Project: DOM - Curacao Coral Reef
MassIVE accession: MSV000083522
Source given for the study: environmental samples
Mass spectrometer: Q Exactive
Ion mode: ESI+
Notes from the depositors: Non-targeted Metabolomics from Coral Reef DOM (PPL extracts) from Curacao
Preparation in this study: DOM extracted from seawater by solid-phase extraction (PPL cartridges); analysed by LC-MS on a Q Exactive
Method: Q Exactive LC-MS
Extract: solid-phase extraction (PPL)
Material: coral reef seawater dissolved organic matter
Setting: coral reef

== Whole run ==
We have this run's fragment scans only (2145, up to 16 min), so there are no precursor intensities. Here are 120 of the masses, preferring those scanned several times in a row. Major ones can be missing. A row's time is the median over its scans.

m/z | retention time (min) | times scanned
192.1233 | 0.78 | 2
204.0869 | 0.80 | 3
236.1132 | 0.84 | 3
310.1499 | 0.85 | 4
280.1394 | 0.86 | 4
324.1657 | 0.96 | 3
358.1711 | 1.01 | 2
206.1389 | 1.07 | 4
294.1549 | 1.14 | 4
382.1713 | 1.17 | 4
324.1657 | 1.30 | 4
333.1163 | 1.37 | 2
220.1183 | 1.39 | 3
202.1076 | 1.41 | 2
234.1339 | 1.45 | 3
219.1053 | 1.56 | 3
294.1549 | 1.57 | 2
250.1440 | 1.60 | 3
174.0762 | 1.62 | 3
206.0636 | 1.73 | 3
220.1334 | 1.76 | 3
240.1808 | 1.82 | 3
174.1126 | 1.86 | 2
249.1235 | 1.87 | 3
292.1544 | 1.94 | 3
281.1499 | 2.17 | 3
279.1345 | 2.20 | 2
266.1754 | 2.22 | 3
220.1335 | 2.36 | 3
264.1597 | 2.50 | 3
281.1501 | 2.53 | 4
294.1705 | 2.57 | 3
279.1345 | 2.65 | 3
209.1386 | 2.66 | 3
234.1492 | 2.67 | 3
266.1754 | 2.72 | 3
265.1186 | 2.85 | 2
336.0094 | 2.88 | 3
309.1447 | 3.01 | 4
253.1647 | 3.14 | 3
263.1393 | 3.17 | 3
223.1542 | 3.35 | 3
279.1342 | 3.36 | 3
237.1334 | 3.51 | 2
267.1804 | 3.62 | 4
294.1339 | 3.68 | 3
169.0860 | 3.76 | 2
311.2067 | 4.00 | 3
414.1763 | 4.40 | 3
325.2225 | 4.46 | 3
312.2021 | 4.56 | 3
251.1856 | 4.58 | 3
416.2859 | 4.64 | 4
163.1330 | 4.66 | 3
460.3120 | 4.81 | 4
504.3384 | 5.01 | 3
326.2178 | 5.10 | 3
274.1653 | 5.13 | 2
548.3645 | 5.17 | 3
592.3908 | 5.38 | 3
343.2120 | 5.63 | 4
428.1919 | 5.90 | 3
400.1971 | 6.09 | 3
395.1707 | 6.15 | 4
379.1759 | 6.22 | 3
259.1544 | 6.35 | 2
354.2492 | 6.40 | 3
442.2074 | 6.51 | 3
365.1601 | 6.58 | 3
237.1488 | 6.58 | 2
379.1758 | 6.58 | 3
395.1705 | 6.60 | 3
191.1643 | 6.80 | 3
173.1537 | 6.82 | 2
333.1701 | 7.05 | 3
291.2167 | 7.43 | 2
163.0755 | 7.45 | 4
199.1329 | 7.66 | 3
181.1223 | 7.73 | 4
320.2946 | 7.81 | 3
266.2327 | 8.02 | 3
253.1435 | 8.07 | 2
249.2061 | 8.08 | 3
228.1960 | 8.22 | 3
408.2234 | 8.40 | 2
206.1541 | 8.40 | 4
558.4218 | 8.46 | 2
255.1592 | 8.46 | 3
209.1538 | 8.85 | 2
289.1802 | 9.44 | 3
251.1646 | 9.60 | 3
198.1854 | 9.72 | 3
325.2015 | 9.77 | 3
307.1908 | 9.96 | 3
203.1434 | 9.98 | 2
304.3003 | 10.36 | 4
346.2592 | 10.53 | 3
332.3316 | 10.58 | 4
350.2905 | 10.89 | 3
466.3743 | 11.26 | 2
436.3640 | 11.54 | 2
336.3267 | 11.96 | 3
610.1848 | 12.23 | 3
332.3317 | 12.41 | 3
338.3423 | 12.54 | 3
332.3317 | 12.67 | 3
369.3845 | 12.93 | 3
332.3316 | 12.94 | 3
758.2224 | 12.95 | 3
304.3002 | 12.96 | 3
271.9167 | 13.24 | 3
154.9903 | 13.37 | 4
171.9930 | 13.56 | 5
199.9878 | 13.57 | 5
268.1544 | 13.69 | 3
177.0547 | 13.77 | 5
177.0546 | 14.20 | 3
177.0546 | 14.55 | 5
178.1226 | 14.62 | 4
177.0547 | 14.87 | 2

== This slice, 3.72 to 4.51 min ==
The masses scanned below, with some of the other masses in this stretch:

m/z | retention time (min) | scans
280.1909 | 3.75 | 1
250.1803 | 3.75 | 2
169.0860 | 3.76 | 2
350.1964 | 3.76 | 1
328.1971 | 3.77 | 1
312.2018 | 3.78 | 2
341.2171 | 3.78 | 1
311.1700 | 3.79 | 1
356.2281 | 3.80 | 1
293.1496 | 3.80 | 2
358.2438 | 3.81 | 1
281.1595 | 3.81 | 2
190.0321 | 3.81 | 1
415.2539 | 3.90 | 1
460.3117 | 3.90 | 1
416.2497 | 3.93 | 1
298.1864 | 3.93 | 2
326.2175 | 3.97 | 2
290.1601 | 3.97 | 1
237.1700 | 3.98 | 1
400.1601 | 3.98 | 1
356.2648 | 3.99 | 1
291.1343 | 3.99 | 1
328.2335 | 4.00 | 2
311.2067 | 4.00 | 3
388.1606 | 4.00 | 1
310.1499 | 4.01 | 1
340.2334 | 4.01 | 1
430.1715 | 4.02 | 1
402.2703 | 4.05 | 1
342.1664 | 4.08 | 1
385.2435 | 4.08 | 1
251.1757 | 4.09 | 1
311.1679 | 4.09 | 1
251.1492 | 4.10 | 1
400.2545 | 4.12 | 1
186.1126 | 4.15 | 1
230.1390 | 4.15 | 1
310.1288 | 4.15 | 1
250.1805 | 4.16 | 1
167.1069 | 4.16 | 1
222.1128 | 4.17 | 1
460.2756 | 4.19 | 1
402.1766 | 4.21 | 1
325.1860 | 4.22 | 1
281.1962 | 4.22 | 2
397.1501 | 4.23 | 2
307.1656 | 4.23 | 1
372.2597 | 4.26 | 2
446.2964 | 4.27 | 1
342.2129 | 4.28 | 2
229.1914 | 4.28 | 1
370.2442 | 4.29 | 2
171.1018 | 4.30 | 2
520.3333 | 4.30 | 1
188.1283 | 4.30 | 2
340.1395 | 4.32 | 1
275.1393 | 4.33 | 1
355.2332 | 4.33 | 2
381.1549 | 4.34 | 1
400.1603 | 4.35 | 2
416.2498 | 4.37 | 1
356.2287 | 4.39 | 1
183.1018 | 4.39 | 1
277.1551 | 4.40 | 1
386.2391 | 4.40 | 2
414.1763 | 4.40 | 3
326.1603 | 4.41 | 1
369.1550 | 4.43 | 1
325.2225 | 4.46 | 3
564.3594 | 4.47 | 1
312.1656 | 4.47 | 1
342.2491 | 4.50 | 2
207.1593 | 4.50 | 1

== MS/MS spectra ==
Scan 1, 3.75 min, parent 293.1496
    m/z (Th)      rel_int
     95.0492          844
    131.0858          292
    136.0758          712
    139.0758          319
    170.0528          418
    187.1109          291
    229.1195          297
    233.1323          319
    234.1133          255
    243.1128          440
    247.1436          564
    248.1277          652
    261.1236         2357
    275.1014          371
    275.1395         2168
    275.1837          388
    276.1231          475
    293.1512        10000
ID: Ion C15H21N2O4+, likely [M+H]+ of C15H20N2O4; structure open. Estimated probability 0.82.

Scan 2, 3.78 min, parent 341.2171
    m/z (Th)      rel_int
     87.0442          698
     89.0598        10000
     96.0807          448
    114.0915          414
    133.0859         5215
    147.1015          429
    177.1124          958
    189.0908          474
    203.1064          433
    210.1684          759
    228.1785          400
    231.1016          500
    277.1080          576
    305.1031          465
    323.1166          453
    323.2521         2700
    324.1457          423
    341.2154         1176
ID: Assigned ions: 177.1124 C8H17O4+, 147.1015 C7H15O3+, 133.0859 C6H13O3+, 89.0598 C4H9O2+, 87.0442 C4H7O2+. Ion C15H33O8+, likely [M+H]+ of C15H32O8; structure open. Estimated probability 0.98.
Candidates for C15H32O8 [M+H]+, with the chance of each:
COCCOCCOCCOCCOCCOCCOCCO: 0.15
none of these: 0.85

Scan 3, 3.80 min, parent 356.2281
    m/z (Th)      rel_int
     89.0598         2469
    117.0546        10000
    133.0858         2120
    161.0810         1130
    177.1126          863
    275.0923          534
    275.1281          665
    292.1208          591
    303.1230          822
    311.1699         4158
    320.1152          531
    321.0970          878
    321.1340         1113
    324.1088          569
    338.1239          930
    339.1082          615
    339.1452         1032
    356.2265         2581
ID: Assigned ions: 311.1699 C13H27O8+, 117.0546 C5H9O3+. Ion C15H34NO8+, likely [M+NH4]+ of C15H30O8; structure open. Estimated probability 0.95.

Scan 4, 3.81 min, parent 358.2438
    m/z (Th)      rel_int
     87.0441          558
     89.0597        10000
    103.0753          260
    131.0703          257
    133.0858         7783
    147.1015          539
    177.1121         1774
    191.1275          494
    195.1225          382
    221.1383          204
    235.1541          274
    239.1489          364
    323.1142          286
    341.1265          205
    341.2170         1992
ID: Appears at about the same time as scan 2, and together they fit one molecule, C15H32O8, as [M+H]+ there and [M+NH4]+ here. That would make the ion C15H36NO8+.

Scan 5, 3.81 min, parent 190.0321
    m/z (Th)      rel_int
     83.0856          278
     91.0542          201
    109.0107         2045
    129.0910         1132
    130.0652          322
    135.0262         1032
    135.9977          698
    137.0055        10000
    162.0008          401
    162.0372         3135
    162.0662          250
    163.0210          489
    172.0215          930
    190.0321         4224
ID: Fragments: 162.0372 C9H8NS+, 137.0055 C7H5OS+, 135.0262 C8H7S+, 109.0107 C6H5S+. Composition C10H8NOS+; not identified further. Estimated probability 0.99.

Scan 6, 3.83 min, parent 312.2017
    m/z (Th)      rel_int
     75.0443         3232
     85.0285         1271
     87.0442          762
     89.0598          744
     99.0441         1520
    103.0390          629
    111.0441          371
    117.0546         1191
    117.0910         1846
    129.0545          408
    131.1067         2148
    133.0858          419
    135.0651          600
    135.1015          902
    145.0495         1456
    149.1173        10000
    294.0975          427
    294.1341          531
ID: Fragment formulas: 149.1173 C7H17O3+, 131.1067 C7H15O2+, 75.0443 C3H7O2+. Ion C13H30NO7+, likely [M+NH4]+ of C13H26O7; structure open. Estimated probability 0.95.

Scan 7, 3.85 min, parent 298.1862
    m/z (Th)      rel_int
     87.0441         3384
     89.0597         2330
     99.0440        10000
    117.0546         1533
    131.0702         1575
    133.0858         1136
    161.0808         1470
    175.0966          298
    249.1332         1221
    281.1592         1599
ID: Fragment formulas: 281.1592 C12H25O7+, 99.0440 C5H7O2+, 89.0597 C4H9O2+, 87.0441 C4H7O2+. Ion C12H28NO7+, likely [M+NH4]+ of C12H24O7; structure open. Estimated probability 0.99.

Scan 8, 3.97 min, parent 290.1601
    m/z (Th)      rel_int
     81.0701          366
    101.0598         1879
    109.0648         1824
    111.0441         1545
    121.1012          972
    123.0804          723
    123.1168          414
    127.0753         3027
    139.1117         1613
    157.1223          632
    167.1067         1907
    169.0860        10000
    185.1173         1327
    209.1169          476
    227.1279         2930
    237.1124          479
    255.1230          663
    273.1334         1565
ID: Composition C13H24NO6+; not identified further. Estimated probability 0.99.

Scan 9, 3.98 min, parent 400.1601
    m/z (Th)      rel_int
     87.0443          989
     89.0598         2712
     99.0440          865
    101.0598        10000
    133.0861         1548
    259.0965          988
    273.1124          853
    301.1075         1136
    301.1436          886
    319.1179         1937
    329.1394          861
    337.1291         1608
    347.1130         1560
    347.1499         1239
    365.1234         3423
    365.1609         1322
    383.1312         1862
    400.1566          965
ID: Assigned product ions: 365.1234 C18H21O8+, 101.0598 C5H9O2+. Ion C18H26NO9+, likely [M+NH4]+ of C18H22O9; structure open. Estimated probability 0.98.

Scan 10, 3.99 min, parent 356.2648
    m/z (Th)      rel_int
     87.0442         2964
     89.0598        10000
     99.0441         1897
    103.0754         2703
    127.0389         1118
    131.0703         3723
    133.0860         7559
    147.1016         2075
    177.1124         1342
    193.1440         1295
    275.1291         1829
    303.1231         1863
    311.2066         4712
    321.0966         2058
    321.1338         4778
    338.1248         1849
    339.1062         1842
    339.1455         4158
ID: Ion C16H38NO7+, likely [M+NH4]+ of C16H34O7; structure open. Estimated probability 0.90. Likely class: Organooxygen compounds.

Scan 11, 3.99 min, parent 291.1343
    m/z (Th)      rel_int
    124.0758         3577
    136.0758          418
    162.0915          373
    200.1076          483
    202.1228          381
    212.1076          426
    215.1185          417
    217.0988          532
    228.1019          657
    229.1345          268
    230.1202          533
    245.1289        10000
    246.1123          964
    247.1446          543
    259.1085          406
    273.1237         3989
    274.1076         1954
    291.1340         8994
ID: Peaks explained: 273.1237 C15H17N2O3+, 245.1289 C14H17N2O2+. Composition C15H19N2O4+; not identified further. Estimated probability 1.00.

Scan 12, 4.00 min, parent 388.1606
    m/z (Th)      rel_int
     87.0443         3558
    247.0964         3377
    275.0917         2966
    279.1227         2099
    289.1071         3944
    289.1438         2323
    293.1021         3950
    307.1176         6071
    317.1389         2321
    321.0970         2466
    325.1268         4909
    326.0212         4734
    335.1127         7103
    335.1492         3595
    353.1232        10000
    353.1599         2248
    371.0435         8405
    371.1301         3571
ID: Ion C17H26NO9+, likely [M+NH4]+ of C17H22O9; structure open. Estimated probability 0.94. Likely class: Prenol lipids.

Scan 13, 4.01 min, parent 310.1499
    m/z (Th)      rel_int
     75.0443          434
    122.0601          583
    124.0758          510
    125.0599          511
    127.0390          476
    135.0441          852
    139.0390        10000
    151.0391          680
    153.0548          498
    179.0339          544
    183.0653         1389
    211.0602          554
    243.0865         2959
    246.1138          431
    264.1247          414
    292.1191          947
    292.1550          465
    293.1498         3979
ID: Fragments: 243.0865 C11H15O6+, 183.0653 C9H11O4+, 139.0390 C7H7O3+. Ion C12H24NO8+, likely [M+NH4]+ of C12H20O8; structure open. Estimated probability 0.95.

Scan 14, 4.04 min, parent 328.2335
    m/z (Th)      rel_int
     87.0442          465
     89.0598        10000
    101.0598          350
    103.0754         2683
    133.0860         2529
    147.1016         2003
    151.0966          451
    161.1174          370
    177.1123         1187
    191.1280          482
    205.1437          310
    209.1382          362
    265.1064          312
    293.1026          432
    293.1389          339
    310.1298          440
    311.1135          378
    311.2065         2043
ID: Fragment formulas: 311.2065 C14H31O7+, 177.1123 C8H17O4+, 147.1016 C7H15O3+, 133.0860 C6H13O3+, 103.0754 C5H11O2+, 89.0598 C4H9O2+. Ion C14H34NO7+, likely [M+NH4]+ of C14H30O7; structure open. Estimated probability 0.99. Likely class: Organooxygen compounds.
Candidates for C14H30O7 [M+NH4]+, with the chance of each:
OCCCOCCOCCOCCOCCOCCCO: 0.10
OCCCOCCCOCCOCCOCCOCCO (in silico): 0.05
CC(O)COC(C)COCCOCCOCCOCCO (in silico): 0.04
none of these: 0.81

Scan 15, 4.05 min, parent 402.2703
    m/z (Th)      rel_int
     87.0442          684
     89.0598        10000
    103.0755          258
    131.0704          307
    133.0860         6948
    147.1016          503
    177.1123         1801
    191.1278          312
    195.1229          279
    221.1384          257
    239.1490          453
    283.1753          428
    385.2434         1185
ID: Ion C17H40NO9+, likely [M+NH4]+ of C17H36O9; structure open. Estimated probability 0.98. Likely class: Organooxygen compounds.

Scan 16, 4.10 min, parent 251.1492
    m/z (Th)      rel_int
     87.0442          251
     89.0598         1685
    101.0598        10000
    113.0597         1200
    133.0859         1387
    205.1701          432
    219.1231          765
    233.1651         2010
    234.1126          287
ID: Ion C11H23O6+, likely [M+H]+ of C11H22O6; structure open. Estimated probability 0.94. Likely class: Organooxygen compounds.

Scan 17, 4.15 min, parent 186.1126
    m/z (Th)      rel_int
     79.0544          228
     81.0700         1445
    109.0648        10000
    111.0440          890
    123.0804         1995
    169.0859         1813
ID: Composition C9H16NO3+; not identified further. Estimated probability 1.00.

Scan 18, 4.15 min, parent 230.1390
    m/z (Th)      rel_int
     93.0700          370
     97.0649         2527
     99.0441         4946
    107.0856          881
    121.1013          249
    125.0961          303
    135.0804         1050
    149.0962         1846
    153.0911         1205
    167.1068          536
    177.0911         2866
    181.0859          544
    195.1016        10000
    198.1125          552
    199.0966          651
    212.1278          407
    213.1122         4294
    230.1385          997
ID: Composition C11H20NO4+; not identified further. Estimated probability 1.00. Likely class: Lactones.

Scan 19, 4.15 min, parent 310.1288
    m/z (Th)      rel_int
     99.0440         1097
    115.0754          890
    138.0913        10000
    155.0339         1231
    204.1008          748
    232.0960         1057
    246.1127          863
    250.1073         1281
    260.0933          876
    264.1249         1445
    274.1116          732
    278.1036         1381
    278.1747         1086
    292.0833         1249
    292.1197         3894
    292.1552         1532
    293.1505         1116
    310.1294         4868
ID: Neutral losses: CH4O to 278.1036, C2H4O2 to 250.1073. Ion C15H20NO6+, likely [M+H]+ of C15H19NO6; structure open. This scan alone may not settle the call. Estimated probability 0.84.

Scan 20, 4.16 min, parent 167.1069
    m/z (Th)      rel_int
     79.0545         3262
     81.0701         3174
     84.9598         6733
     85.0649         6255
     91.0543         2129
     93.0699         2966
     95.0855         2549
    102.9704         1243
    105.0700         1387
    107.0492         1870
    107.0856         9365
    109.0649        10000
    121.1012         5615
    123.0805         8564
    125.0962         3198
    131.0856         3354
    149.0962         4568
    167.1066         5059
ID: Composition C10H15O2+; not identified further. Estimated probability 1.00.

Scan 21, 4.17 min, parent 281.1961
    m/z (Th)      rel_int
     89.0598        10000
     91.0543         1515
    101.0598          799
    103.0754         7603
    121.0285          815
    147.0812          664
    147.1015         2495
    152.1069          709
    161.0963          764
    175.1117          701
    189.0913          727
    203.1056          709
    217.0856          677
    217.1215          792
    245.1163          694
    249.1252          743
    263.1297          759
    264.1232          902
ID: Assigned product ions: 147.1015 C7H15O3+, 103.0754 C5H11O2+, 91.0543 C7H7+, 89.0598 C4H9O2+. Ion C13H29O6+, likely [M+H]+ of C13H28O6; structure open. Estimated probability 0.97. Likely class: Organooxygen compounds.

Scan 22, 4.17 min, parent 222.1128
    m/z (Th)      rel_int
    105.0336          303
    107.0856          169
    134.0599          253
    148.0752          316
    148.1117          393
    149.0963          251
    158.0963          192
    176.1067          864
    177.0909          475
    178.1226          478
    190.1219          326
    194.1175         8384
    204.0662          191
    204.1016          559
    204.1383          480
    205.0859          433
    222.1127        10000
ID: Fragments: 194.1175 C11H16NO2+, 176.1067 C11H14NO+. Composition C12H16NO3+; not identified further. Estimated probability 1.00.

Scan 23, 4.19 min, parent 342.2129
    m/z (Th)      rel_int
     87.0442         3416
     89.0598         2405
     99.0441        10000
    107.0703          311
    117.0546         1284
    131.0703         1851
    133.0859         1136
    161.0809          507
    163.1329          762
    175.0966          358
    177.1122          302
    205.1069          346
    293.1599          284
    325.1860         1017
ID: Ion C14H32NO8+, likely [M+NH4]+ of C14H28O8; structure open. Estimated probability 0.99.
Candidates for C14H28O8 [M+NH4]+, with the chance of each:
COC(=O)CCOCCOCCOCCOCCOCCO: 0.23
none of these: 0.77

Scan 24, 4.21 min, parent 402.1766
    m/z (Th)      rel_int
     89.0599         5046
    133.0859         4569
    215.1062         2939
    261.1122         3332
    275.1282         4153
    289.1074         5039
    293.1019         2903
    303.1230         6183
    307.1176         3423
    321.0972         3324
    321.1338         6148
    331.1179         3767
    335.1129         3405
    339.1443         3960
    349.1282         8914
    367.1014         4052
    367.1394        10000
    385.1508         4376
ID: Assigned product ions: 367.1394 C18H23O8+, 349.1282 C18H21O7+, 321.1338 C17H21O6+, 303.1230 C17H19O5+. Ion C18H28NO9+, likely [M+NH4]+ of C18H24O9; structure open. Estimated probability 0.97.

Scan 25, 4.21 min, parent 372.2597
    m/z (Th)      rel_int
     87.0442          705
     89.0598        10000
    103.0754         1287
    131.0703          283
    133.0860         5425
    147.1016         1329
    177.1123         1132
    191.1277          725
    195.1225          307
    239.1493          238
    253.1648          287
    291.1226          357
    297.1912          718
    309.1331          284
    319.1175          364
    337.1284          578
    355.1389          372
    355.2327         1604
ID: Ion C16H38NO8+, likely [M+NH4]+ of C16H34O8; structure open. Estimated probability 0.99. Likely class: Organooxygen compounds.

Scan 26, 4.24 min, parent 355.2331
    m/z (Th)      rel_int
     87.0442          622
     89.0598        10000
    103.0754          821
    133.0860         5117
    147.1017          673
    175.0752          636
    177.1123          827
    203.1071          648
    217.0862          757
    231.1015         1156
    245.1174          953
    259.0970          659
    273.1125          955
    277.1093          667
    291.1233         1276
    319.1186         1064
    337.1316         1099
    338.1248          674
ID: Appears at about the same time as scan 25, and the two masses fit one molecule, C16H34O8, as [M+NH4]+ there and [M+H]+ here. So this ion is probably C16H35O8+.

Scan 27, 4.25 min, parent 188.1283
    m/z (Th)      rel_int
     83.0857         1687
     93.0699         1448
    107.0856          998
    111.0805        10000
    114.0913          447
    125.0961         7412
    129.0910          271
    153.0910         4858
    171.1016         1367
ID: Assigned product ions: 153.0910 C9H13O2+, 125.0961 C8H13O+, 111.0805 C7H11O+, 83.0857 C6H11+. Composition C9H18NO3+; not identified further. Estimated probability 1.00. Likely class: Lactones.

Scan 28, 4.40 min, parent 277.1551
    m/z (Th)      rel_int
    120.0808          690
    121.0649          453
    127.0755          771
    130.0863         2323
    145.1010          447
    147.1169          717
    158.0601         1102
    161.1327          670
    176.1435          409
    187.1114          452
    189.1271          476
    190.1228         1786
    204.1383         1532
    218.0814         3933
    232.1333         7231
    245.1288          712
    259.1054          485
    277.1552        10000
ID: Neutral losses: CH3NO to 232.1333, C3H9N to 218.0814. Best ion formula, uncertain: C15H21N2O3+. Estimated probability 0.84.

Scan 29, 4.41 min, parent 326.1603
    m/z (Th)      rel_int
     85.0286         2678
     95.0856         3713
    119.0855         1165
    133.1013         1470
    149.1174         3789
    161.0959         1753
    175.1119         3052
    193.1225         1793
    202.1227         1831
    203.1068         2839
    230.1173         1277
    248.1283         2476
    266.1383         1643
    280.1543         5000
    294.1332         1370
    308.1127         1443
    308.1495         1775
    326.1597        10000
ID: Ion C16H24NO6+, likely [M+H]+ of C16H23NO6; structure open. Estimated probability 0.85. Likely class: Carboxylic acids and derivatives.

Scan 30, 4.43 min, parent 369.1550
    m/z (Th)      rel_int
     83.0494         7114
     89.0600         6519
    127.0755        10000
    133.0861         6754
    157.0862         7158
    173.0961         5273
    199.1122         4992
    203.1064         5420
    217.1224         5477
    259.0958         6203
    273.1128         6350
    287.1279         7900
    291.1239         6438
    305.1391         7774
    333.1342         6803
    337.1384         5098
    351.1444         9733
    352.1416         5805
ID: Assigned product ions: 351.1444 C18H23O7+, 305.1391 C17H21O5+, 287.1279 C17H19O4+, 157.0862 C8H13O3+, 127.0755 C7H11O2+, 83.0494 C5H7O+. Ion C18H25O8+, likely [M+H]+ of C18H24O8; structure open. Estimated probability 0.98.

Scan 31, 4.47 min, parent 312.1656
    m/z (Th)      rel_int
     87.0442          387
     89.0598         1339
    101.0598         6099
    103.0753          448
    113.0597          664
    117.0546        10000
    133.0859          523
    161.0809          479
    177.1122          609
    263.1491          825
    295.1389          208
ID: Ion C12H26NO8+, likely [M+NH4]+ of C12H22O8; structure open. Estimated probability 0.97.

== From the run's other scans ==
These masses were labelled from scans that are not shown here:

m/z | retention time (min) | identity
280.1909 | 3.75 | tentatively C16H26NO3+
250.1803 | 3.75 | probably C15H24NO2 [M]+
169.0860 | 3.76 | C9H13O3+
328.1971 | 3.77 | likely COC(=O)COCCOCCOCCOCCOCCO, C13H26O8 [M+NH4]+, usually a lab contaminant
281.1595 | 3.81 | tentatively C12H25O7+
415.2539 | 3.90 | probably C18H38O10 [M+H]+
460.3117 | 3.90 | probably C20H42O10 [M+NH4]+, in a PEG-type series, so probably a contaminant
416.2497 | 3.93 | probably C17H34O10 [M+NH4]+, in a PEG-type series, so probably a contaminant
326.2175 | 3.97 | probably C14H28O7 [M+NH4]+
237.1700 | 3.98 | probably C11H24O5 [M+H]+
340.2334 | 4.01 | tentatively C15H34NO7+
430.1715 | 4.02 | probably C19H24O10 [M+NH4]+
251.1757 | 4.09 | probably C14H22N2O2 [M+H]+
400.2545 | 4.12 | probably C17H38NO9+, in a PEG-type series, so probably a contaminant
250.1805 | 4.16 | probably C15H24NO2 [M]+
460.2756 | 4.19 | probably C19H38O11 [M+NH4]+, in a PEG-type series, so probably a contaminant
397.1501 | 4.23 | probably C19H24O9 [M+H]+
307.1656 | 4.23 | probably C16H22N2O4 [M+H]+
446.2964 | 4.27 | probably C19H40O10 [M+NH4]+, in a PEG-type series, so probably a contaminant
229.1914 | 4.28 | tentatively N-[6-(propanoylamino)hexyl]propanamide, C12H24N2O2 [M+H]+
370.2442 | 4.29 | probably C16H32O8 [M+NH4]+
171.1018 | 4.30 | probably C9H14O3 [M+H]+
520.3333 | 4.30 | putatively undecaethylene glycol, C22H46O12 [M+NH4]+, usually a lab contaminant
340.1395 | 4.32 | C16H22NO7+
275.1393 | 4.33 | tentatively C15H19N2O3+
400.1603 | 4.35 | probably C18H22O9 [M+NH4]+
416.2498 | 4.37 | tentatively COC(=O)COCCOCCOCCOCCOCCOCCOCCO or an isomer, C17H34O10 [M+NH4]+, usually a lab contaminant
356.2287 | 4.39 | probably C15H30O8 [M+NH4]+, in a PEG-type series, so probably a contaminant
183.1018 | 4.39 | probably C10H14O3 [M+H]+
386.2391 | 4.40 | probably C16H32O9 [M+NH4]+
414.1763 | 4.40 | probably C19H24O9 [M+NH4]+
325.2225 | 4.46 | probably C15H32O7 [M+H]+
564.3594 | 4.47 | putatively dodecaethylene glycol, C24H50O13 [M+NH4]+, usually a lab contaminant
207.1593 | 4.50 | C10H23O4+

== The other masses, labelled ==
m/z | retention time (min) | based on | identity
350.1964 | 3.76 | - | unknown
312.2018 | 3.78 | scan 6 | probably C13H26O7 [M+NH4]+, in a PEG-type series, so probably a contaminant
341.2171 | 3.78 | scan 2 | probably C15H32O8 [M+H]+, in a PEG-type series, so probably a contaminant
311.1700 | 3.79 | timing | probably [M+H]+ of the molecule that gives 328.1971 (likely COC(=O)COCCOCCOCCOCCOCCO), usually a lab contaminant
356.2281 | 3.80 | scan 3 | probably C15H30O8 [M+NH4]+, in a PEG-type series, so probably a contaminant
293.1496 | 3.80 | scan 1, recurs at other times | probably C15H20N2O4 [M+H]+ (perhaps background, or a peak's tail)
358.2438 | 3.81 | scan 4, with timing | probably [M+NH4]+ of the molecule that gives 341.2171 (C15H32O8), in a PEG-type series, so probably a contaminant
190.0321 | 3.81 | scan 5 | C10H8NOS+
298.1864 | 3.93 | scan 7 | probably C12H24O7 [M+NH4]+
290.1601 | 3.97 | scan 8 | C13H24NO6+
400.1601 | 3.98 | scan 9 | probably C18H22O9 [M+NH4]+
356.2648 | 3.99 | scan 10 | probably C16H34O7 [M+NH4]+
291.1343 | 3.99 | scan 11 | C15H19N2O4+
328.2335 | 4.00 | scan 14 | probably C14H30O7 [M+NH4]+, in a PEG-type series, so probably a contaminant
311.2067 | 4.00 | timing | probably [M+H]+ of the molecule that gives 328.2335 (C14H30O7), in a PEG-type series, so probably a contaminant
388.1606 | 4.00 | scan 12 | probably C17H22O9 [M+NH4]+
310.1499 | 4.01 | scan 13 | probably C12H20O8 [M+NH4]+
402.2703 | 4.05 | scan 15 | probably C17H36O9 [M+NH4]+, in a PEG-type series, so probably a contaminant
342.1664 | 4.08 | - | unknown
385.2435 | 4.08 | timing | probably [M+H]+ of the molecule that gives 402.2703 (C17H36O9), in a PEG-type series, so probably a contaminant
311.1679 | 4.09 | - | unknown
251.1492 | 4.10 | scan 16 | probably C11H22O6 [M+H]+
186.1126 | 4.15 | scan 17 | C9H16NO3+
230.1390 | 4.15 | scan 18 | C11H20NO4+
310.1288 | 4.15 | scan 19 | probably C15H19NO6 [M+H]+
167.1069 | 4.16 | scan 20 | C10H15O2+
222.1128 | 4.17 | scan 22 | C12H16NO3+
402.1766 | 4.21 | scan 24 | probably C18H24O9 [M+NH4]+
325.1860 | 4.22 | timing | probably [M+H]+ of the molecule that gives 342.2129 (C14H28O8)
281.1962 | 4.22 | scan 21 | probably C13H28O6 [M+H]+
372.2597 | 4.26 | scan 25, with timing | probably [M+NH4]+ of the molecule that gives 355.2332 (C16H34O8), in a PEG-type series, so probably a contaminant
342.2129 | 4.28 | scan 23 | probably C14H28O8 [M+NH4]+
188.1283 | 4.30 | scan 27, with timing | probably [M+NH4]+ of the molecule that gives 171.1018 (C9H14O3)
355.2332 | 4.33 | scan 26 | probably C16H34O8 [M+H]+, in a PEG-type series, so probably a contaminant
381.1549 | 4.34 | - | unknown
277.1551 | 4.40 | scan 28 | tentatively C15H21N2O3+
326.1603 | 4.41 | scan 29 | probably C16H23NO6 [M+H]+
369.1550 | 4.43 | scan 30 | probably C18H24O8 [M+H]+
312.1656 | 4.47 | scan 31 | probably C12H22O8 [M+NH4]+
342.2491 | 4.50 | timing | probably [M+NH4]+ of the molecule that gives 325.2225 (C15H32O7)

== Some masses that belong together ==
- At 3.77 min, 2 masses probably come from one molecule, likely COC(=O)COCCOCCOCCOCCOCCO (C13H26O8), usually a lab contaminant: 328.1971 [M+NH4]+ and 311.1700 [M+H]+.
- At 3.78 min, 2 masses probably come from one molecule, C15H32O8, in a PEG-type series, so probably a contaminant: 341.2171 [M+H]+ and 358.2438 [M+NH4]+.
- At 4.00 min, 2 masses probably come from one molecule, C14H30O7, in a PEG-type series, so probably a contaminant: 328.2335 [M+NH4]+ and 311.2067 [M+H]+.
- At 4.05 min, 2 masses probably come from one molecule, C17H36O9, in a PEG-type series, so probably a contaminant: 402.2703 [M+NH4]+ and 385.2435 [M+H]+.
- At 4.28 min, 2 masses probably come from one molecule, C14H28O8: 342.2129 [M+NH4]+ and 325.1860 [M+H]+.
- At 4.30 min, 2 masses probably come from one molecule, C9H14O3: 171.1018 [M+H]+ and 188.1283 [M+NH4]+.
- At 4.33 min, 2 masses probably come from one molecule, C16H34O8, in a PEG-type series, so probably a contaminant: 355.2332 [M+H]+ and 372.2597 [M+NH4]+.
- At 4.46 min, 2 masses probably come from one molecule, C15H32O7: 325.2225 [M+H]+ and 342.2491 [M+NH4]+.